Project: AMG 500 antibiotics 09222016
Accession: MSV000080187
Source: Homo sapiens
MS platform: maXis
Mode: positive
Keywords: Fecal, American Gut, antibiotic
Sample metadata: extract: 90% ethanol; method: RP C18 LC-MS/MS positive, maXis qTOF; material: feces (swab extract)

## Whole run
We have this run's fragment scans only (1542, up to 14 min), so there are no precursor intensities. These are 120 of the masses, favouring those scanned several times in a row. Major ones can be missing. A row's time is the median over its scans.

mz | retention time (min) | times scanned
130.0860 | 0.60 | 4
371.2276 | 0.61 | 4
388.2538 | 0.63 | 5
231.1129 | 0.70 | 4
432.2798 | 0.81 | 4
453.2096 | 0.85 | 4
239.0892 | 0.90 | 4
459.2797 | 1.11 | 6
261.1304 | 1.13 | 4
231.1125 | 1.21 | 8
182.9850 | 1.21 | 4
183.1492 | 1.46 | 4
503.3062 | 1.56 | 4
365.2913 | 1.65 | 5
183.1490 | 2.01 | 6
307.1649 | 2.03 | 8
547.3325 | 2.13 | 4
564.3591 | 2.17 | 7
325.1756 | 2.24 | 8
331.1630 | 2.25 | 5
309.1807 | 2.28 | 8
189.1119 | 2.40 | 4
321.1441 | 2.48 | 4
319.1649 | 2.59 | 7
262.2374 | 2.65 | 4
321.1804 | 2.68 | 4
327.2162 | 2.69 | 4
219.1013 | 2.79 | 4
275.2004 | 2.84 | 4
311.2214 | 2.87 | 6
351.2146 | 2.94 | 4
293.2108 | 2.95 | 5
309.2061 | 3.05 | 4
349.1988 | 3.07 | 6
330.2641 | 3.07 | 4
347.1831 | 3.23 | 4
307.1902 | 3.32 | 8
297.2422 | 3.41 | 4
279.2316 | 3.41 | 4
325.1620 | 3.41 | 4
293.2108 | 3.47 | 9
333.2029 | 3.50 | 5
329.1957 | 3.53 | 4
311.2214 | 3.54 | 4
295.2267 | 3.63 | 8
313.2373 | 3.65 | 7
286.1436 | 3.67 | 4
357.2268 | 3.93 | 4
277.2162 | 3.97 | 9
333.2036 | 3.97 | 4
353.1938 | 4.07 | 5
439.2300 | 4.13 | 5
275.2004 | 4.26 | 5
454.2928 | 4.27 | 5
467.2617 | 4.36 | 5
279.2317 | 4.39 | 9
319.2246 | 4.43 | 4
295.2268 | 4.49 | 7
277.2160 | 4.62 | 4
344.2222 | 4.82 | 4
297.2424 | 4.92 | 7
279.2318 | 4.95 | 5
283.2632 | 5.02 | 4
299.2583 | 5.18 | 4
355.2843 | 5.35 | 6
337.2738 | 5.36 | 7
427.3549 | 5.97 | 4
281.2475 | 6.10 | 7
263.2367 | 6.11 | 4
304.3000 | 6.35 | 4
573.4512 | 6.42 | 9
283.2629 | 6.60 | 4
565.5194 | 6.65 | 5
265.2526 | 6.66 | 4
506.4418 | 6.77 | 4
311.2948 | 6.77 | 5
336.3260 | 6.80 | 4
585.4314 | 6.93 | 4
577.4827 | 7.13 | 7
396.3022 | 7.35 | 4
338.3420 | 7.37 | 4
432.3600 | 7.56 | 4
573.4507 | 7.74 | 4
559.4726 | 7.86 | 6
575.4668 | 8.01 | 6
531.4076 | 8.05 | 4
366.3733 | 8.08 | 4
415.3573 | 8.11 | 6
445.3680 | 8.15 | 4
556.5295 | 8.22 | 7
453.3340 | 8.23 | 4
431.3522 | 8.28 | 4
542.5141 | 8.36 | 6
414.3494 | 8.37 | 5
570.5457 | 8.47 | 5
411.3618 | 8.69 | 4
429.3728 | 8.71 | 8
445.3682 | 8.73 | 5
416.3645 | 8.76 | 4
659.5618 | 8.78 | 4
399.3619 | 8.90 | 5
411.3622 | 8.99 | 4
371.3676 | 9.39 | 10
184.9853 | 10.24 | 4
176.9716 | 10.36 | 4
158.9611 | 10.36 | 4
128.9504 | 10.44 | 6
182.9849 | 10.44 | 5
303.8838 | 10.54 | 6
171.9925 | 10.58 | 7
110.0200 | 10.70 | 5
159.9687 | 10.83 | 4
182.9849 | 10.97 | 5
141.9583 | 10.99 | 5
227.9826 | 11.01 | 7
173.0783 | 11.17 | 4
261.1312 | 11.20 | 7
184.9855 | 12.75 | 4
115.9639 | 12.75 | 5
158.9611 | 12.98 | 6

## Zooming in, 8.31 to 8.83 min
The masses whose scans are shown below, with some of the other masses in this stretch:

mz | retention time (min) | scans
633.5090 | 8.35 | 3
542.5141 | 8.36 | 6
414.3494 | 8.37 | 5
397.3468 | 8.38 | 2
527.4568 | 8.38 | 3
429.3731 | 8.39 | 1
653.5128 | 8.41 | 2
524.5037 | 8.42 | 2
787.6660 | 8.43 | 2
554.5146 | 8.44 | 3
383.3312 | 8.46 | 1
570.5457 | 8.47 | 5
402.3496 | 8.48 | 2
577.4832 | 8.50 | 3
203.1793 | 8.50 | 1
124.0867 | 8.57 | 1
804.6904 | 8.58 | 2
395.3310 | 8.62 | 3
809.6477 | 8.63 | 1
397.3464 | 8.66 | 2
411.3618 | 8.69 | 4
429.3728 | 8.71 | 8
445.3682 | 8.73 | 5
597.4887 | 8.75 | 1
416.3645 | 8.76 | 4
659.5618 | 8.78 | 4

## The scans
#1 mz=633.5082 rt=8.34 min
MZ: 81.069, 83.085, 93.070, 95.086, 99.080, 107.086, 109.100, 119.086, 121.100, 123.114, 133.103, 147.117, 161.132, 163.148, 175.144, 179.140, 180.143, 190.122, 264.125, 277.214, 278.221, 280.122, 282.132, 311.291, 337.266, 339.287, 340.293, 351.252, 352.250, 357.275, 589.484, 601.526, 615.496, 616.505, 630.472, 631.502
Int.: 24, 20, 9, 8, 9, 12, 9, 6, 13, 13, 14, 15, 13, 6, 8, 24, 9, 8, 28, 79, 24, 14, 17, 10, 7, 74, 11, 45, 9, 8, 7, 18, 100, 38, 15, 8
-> Tentative composition C39H69O6+.
Peak formulas, by exact mass:
m/z 616.505 C39H68O5+•
m/z 615.496 C39H67O5+ (loss of H2O)
m/z 351.252 C21H35O4+
m/z 339.287 C21H39O3+
m/z 163.148 C12H19+
m/z 161.132 C12H17+
m/z 147.117 C11H15+
m/z 119.086 C9H11+
m/z 107.086 C8H11+
m/z 99.080 C6H11O+
m/z 93.070 C7H9+
m/z 83.085 C6H11+
m/z 81.069 C6H9+

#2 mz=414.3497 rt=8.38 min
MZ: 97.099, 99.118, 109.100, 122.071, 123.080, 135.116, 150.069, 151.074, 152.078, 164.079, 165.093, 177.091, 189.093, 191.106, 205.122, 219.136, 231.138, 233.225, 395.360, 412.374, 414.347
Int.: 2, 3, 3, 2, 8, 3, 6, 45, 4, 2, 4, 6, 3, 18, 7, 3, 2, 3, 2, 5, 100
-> Low-mass fragments fit 135.116 C10H15+, 123.080 C8H11O+. No confident formula. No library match.

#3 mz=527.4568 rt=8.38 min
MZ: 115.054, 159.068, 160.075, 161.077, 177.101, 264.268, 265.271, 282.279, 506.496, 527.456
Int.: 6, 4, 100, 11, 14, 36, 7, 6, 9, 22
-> [M+H]+ of C34H58N2O2; a weak lead is N-lignoceroyl-5-hydroxytryptamide, CCCCCCCCCCCCCCCCCCCCCCCC(=O)NCCc1c[nH]c2ccc(O)cc12 or something close to it. Likely class: Indoles and derivatives.
Peak formulas, by exact mass:
m/z 527.456 precursor
m/z 282.279 C18H36NO+
m/z 264.268 C18H34N+
m/z 177.101 C10H13N2O+
m/z 160.075 C10H10NO+
m/z 115.054 C9H7+

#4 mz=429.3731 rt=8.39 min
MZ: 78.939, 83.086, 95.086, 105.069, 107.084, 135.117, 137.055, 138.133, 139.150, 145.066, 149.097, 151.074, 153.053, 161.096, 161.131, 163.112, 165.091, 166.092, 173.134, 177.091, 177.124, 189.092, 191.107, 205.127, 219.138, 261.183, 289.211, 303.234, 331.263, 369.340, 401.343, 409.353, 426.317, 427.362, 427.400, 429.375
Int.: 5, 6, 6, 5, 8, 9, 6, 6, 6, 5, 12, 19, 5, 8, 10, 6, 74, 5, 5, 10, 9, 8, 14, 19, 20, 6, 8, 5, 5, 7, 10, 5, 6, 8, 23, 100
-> Low-mass fragments fit 165.091 C10H13O2+, 163.112 C11H15O+, 135.117 C10H15+, 105.069 C8H9+, 95.086 C7H11+, 83.086 C6H11+. No confident formula. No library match.

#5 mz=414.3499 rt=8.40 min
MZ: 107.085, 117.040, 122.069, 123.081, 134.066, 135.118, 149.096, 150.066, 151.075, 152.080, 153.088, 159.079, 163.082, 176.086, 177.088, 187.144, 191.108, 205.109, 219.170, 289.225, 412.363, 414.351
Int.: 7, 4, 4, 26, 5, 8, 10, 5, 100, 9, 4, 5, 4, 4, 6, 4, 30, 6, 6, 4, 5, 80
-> Low-mass fragments fit 151.075 C9H11O2+, 149.096 C10H13O+, 107.085 C8H11+. No confident formula. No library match.

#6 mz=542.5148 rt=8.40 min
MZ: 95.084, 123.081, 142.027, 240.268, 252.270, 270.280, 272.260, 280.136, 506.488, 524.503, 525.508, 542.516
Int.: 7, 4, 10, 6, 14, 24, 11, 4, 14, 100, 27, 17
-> A weak lead: Cer 33:0;O3, C33H67NO4, [M+H]+. This scan alone may not settle the call.
Peak formulas, by exact mass:
m/z 542.516 precursor
m/z 524.503 C33H66NO3+ (loss of H2O)
m/z 240.268 C16H34N+
m/z 123.081 C8H11O+

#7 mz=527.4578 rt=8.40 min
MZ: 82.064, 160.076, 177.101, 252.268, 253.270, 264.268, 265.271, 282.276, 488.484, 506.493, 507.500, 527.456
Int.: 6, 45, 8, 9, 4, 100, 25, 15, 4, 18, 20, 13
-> [M+H]+ of C34H58N2O2; a weak lead is N-lignoceroyl-5-hydroxytryptamide, CCCCCCCCCCCCCCCCCCCCCCCC(=O)NCCc1c[nH]c2ccc(O)cc12 or something close to it. Likely class: Indoles and derivatives. This scan alone may not settle the call.
Peak formulas, by exact mass:
m/z 527.456 precursor
m/z 264.268 C18H34N+
m/z 252.268 C17H34N+
m/z 177.101 C10H13N2O+
m/z 160.076 C10H10NO+
m/z 82.064 C5H8N+

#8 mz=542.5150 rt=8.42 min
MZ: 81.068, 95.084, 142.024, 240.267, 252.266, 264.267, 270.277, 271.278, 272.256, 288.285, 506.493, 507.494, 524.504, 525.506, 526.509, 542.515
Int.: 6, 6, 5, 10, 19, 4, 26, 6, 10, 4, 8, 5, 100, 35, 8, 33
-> A weak lead: Cer 33:0;O3, C33H67NO4, [M+H]+. This scan alone may not settle the call.
Peak formulas, by exact mass:
m/z 542.515 precursor
m/z 524.504 C33H66NO3+ (loss of H2O)
m/z 506.493 C33H64NO2+ (loss of 2 H2O)
m/z 264.267 C18H34N+
m/z 240.267 C16H34N+

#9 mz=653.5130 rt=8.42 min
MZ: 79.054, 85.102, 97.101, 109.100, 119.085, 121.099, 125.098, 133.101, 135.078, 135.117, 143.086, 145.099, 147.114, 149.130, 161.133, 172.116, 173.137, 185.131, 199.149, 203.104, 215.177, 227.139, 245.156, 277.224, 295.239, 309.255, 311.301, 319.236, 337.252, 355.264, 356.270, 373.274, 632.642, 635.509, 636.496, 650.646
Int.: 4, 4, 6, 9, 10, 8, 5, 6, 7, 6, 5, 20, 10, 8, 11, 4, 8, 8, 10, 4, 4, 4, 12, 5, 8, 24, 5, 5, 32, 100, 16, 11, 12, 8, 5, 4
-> Likely formula C42H68O5 ([M+H]+, ion C42H69O5+). Likely class: Steroids and steroid derivatives. This scan alone may not settle the call.
Peak formulas, by exact mass:
m/z 373.274 C24H37O3+
m/z 356.270 C24H36O2+•
m/z 355.264 C24H35O2+
m/z 337.252 C24H33O+
m/z 143.086 C11H11+
m/z 135.117 C10H15+
m/z 133.101 C10H13+
m/z 119.085 C9H11+
m/z 109.100 C8H13+
m/z 97.101 C7H13+
m/z 85.102 C6H13+
m/z 79.054 C6H7+
Possible structures for C42H68O5 [M+H]+ (probability):
CCCCCC=CCC=CCCCCCCCC(=O)OC1CCC2(C)C(CCC3C2CC(=O)C2(C)C(C(C)CCC(=O)O)CCC32)C1 (in silico), p=15%
none of these, p=85%

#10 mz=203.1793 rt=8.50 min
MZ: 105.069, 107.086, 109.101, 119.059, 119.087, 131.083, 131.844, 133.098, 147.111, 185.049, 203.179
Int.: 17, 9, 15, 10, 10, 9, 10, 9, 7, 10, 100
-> Ion formula C15H23+; adduct and structure open.

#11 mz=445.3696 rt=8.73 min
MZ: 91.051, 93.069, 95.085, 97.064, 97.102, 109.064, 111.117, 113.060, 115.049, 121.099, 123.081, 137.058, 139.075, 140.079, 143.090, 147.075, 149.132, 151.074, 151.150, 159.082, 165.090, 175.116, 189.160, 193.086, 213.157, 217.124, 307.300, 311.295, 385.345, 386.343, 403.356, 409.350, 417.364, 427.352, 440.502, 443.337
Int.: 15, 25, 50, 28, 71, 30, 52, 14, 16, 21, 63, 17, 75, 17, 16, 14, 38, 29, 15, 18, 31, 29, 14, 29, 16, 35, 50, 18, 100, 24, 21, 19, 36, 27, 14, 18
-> Tentative composition C29H49O3+. This scan alone may not settle the call.
Peak formulas, by exact mass:
m/z 403.356 C27H47O2+ (loss of C2H2O)
m/z 385.345 C27H45O+ (loss of C2H4O2)
m/z 307.300 C21H39O+ (loss of C8H10O2)
m/z 193.086 C11H13O3+
m/z 165.090 C10H13O2+
m/z 149.132 C11H17+
m/z 139.075 C8H11O2+
m/z 123.081 C8H11O+
m/z 113.060 C6H9O2+
m/z 111.117 C8H15+
m/z 109.064 C7H9O+
m/z 97.102 C7H13+
m/z 97.064 C6H9O+
m/z 95.085 C7H11+
m/z 93.069 C7H9+

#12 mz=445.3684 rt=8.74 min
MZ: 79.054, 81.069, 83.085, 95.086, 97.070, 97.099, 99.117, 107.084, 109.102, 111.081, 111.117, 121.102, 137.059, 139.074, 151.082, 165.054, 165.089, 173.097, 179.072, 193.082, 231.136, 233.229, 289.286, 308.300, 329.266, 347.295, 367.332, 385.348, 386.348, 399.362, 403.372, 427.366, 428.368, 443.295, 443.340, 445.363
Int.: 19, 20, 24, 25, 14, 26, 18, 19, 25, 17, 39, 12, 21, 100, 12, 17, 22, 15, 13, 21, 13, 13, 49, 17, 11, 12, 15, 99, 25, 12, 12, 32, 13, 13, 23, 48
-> Tentative composition C29H49O3+.

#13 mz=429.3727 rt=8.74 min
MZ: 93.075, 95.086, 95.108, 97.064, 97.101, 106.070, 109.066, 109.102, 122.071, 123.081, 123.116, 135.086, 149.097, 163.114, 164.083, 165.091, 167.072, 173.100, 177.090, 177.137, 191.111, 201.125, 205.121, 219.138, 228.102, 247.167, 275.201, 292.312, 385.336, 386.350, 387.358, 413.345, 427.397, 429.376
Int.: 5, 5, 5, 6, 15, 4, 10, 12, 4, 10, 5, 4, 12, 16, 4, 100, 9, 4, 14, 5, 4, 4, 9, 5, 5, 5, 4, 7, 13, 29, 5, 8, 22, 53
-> Low-mass fragments fit 165.091 C10H13O2+, 123.116 C9H15+, 97.101 C7H13+. Ranked ion formulas (unconfirmed): C29H49O2+ 0.47. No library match.

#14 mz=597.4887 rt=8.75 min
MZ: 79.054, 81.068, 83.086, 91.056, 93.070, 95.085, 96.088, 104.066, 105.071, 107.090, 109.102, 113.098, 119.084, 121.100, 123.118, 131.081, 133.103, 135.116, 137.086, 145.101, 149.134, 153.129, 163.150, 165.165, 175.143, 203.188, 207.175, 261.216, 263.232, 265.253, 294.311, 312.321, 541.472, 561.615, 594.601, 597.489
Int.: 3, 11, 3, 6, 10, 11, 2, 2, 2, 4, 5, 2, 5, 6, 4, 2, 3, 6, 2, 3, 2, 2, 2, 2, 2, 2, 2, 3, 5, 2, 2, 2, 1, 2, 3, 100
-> Low-mass fragments fit 145.101 C11H13+, 135.116 C10H15+, 131.081 C5H11N2O2+, 95.085 C7H11+, 93.070 C7H9+, 83.086 C6H11+, 79.054 C6H7+. No confident formula. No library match.

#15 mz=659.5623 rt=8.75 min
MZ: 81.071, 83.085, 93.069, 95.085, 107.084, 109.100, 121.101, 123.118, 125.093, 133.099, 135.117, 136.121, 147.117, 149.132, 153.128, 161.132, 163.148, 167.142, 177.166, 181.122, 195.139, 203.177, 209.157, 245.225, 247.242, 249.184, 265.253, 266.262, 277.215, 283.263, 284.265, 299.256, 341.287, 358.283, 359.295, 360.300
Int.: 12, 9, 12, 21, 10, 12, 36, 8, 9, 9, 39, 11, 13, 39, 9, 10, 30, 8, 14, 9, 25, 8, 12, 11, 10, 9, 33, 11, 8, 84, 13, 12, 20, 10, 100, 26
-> Likely formula C42H74O5 ([M+H]+, ion C42H75O5+). Likely class: Steroids and steroid derivatives.
Peak formulas, by exact mass:
m/z 359.295 C24H39O2+
m/z 283.263 C18H35O2+
m/z 277.215 C18H29O2+
m/z 265.253 C18H33O+
m/z 249.184 C16H25O2+
m/z 247.242 C18H31+
m/z 245.225 C18H29+
m/z 181.122 C11H17O2+
m/z 167.142 C11H19O+
m/z 163.148 C12H19+
m/z 161.132 C12H17+
m/z 149.132 C11H17+
m/z 147.117 C11H15+
m/z 135.117 C10H15+
m/z 121.101 C9H13+
m/z 109.100 C8H13+
m/z 107.084 C8H11+
m/z 95.085 C7H11+
m/z 93.069 C7H9+
m/z 83.085 C6H11+
m/z 81.071 C6H9+

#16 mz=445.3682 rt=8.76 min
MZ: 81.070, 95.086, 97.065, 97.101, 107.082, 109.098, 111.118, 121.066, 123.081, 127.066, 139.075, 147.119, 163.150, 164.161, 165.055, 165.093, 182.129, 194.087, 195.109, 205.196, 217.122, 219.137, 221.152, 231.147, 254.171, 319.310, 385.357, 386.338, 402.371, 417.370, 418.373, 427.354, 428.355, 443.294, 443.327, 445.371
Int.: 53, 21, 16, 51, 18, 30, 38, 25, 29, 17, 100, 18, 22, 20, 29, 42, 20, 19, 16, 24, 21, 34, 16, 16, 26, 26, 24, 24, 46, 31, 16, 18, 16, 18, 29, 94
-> Ranked ion formulas (unconfirmed): C29H49O3+ 0.68. Under C29H49O3+: peaks explained: 427.354 C29H47O2+, 221.152 C14H21O2+, 219.137 C14H19O2+, 217.122 C14H17O2+, 139.075 C8H11O2+, 97.101 C7H13+, 97.065 C6H9O+, 95.086 C7H11+, 81.070 C6H9+. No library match.

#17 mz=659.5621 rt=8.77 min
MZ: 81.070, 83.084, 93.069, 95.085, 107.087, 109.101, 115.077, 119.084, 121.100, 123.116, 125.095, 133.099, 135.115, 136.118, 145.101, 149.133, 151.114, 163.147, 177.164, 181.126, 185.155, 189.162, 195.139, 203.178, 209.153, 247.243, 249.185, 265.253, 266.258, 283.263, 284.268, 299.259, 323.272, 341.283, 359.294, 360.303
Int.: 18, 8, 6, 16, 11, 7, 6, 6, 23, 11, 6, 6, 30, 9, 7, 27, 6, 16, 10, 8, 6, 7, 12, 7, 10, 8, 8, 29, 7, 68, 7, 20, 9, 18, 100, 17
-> Likely formula C42H74O5 ([M+H]+, ion C42H75O5+). Likely class: Steroids and steroid derivatives.
Peak formulas, by exact mass:
m/z 360.303 C24H40O2+•
m/z 359.294 C24H39O2+
m/z 341.283 C24H37O+
m/z 323.272 C24H35+
m/z 299.259 C18H35O3+
m/z 283.263 C18H35O2+
m/z 249.185 C16H25O2+
m/z 209.153 C13H21O2+
m/z 177.164 C13H21+
m/z 163.147 C12H19+
m/z 149.133 C11H17+
m/z 145.101 C11H13+
m/z 123.116 C9H15+
m/z 121.100 C9H13+
m/z 109.101 C8H13+
m/z 95.085 C7H11+
m/z 93.069 C7H9+
m/z 81.070 C6H9+

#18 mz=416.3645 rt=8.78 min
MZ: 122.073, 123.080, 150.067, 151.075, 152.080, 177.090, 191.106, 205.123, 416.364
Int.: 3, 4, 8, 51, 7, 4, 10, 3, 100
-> Low-mass fragments fit 123.080 C8H11O+. Ranked ion formulas (unconfirmed): C24H51NO2P+ 0.09. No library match.

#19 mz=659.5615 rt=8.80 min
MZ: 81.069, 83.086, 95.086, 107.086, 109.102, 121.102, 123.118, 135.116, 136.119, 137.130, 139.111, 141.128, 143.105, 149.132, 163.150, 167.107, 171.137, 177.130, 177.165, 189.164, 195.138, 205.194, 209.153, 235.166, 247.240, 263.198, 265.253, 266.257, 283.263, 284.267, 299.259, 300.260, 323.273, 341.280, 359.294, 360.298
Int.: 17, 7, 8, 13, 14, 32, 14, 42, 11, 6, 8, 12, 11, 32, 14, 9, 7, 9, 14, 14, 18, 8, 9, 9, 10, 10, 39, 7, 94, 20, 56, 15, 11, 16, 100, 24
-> Low-mass fragments fit 167.107 C10H15O2+, 149.132 C11H17+, 135.116 C10H15+, 95.086 C7H11+, 81.069 C6H9+. No confident formula. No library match.

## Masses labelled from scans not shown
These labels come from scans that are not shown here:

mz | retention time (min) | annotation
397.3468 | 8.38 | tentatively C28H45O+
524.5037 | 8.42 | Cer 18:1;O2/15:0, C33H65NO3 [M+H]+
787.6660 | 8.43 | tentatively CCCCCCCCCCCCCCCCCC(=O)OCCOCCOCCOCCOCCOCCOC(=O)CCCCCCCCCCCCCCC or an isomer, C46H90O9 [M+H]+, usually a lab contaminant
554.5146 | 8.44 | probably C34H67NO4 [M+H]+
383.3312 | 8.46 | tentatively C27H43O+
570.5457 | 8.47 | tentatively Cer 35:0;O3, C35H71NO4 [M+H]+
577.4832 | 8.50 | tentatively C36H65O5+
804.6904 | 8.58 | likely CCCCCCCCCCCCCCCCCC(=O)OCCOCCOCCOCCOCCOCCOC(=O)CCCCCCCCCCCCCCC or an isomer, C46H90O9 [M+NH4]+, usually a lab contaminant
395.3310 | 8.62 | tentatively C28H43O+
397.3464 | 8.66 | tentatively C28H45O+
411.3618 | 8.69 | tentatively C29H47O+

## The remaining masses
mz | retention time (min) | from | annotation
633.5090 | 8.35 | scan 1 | tentatively C39H69O6+
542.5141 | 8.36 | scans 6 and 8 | tentatively Cer 33:0;O3, C33H67NO4 [M+H]+
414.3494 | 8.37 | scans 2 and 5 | unknown
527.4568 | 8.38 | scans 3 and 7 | tentatively N-lignoceroyl-5-hydroxytryptamide or an isomer, C34H58N2O2 [M+H]+
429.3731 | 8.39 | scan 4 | unknown
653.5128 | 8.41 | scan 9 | probably C42H68O5 [M+H]+
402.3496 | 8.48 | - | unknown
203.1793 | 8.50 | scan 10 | probably C15H23+
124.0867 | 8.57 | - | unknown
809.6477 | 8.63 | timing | probably [M+Na]+ of the molecule that gives 804.6904 (C46H90O9), usually a lab contaminant
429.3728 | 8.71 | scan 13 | unknown
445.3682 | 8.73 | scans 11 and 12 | tentatively C29H49O3+
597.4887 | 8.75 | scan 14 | unknown
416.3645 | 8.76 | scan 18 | unknown
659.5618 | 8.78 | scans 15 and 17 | probably C42H74O5 [M+H]+

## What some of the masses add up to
- At 8.58 min, 2 masses probably come from one molecule, likely CCCCCCCCCCCCCCCCCC(=O)OCCOCCOCCOCCOCCOCCOC(=O)CCCCCCCCCCCCCCC or an isomer (C46H90O9), usually a lab contaminant: 804.6904 [M+NH4]+ and 809.6477 [M+Na]+.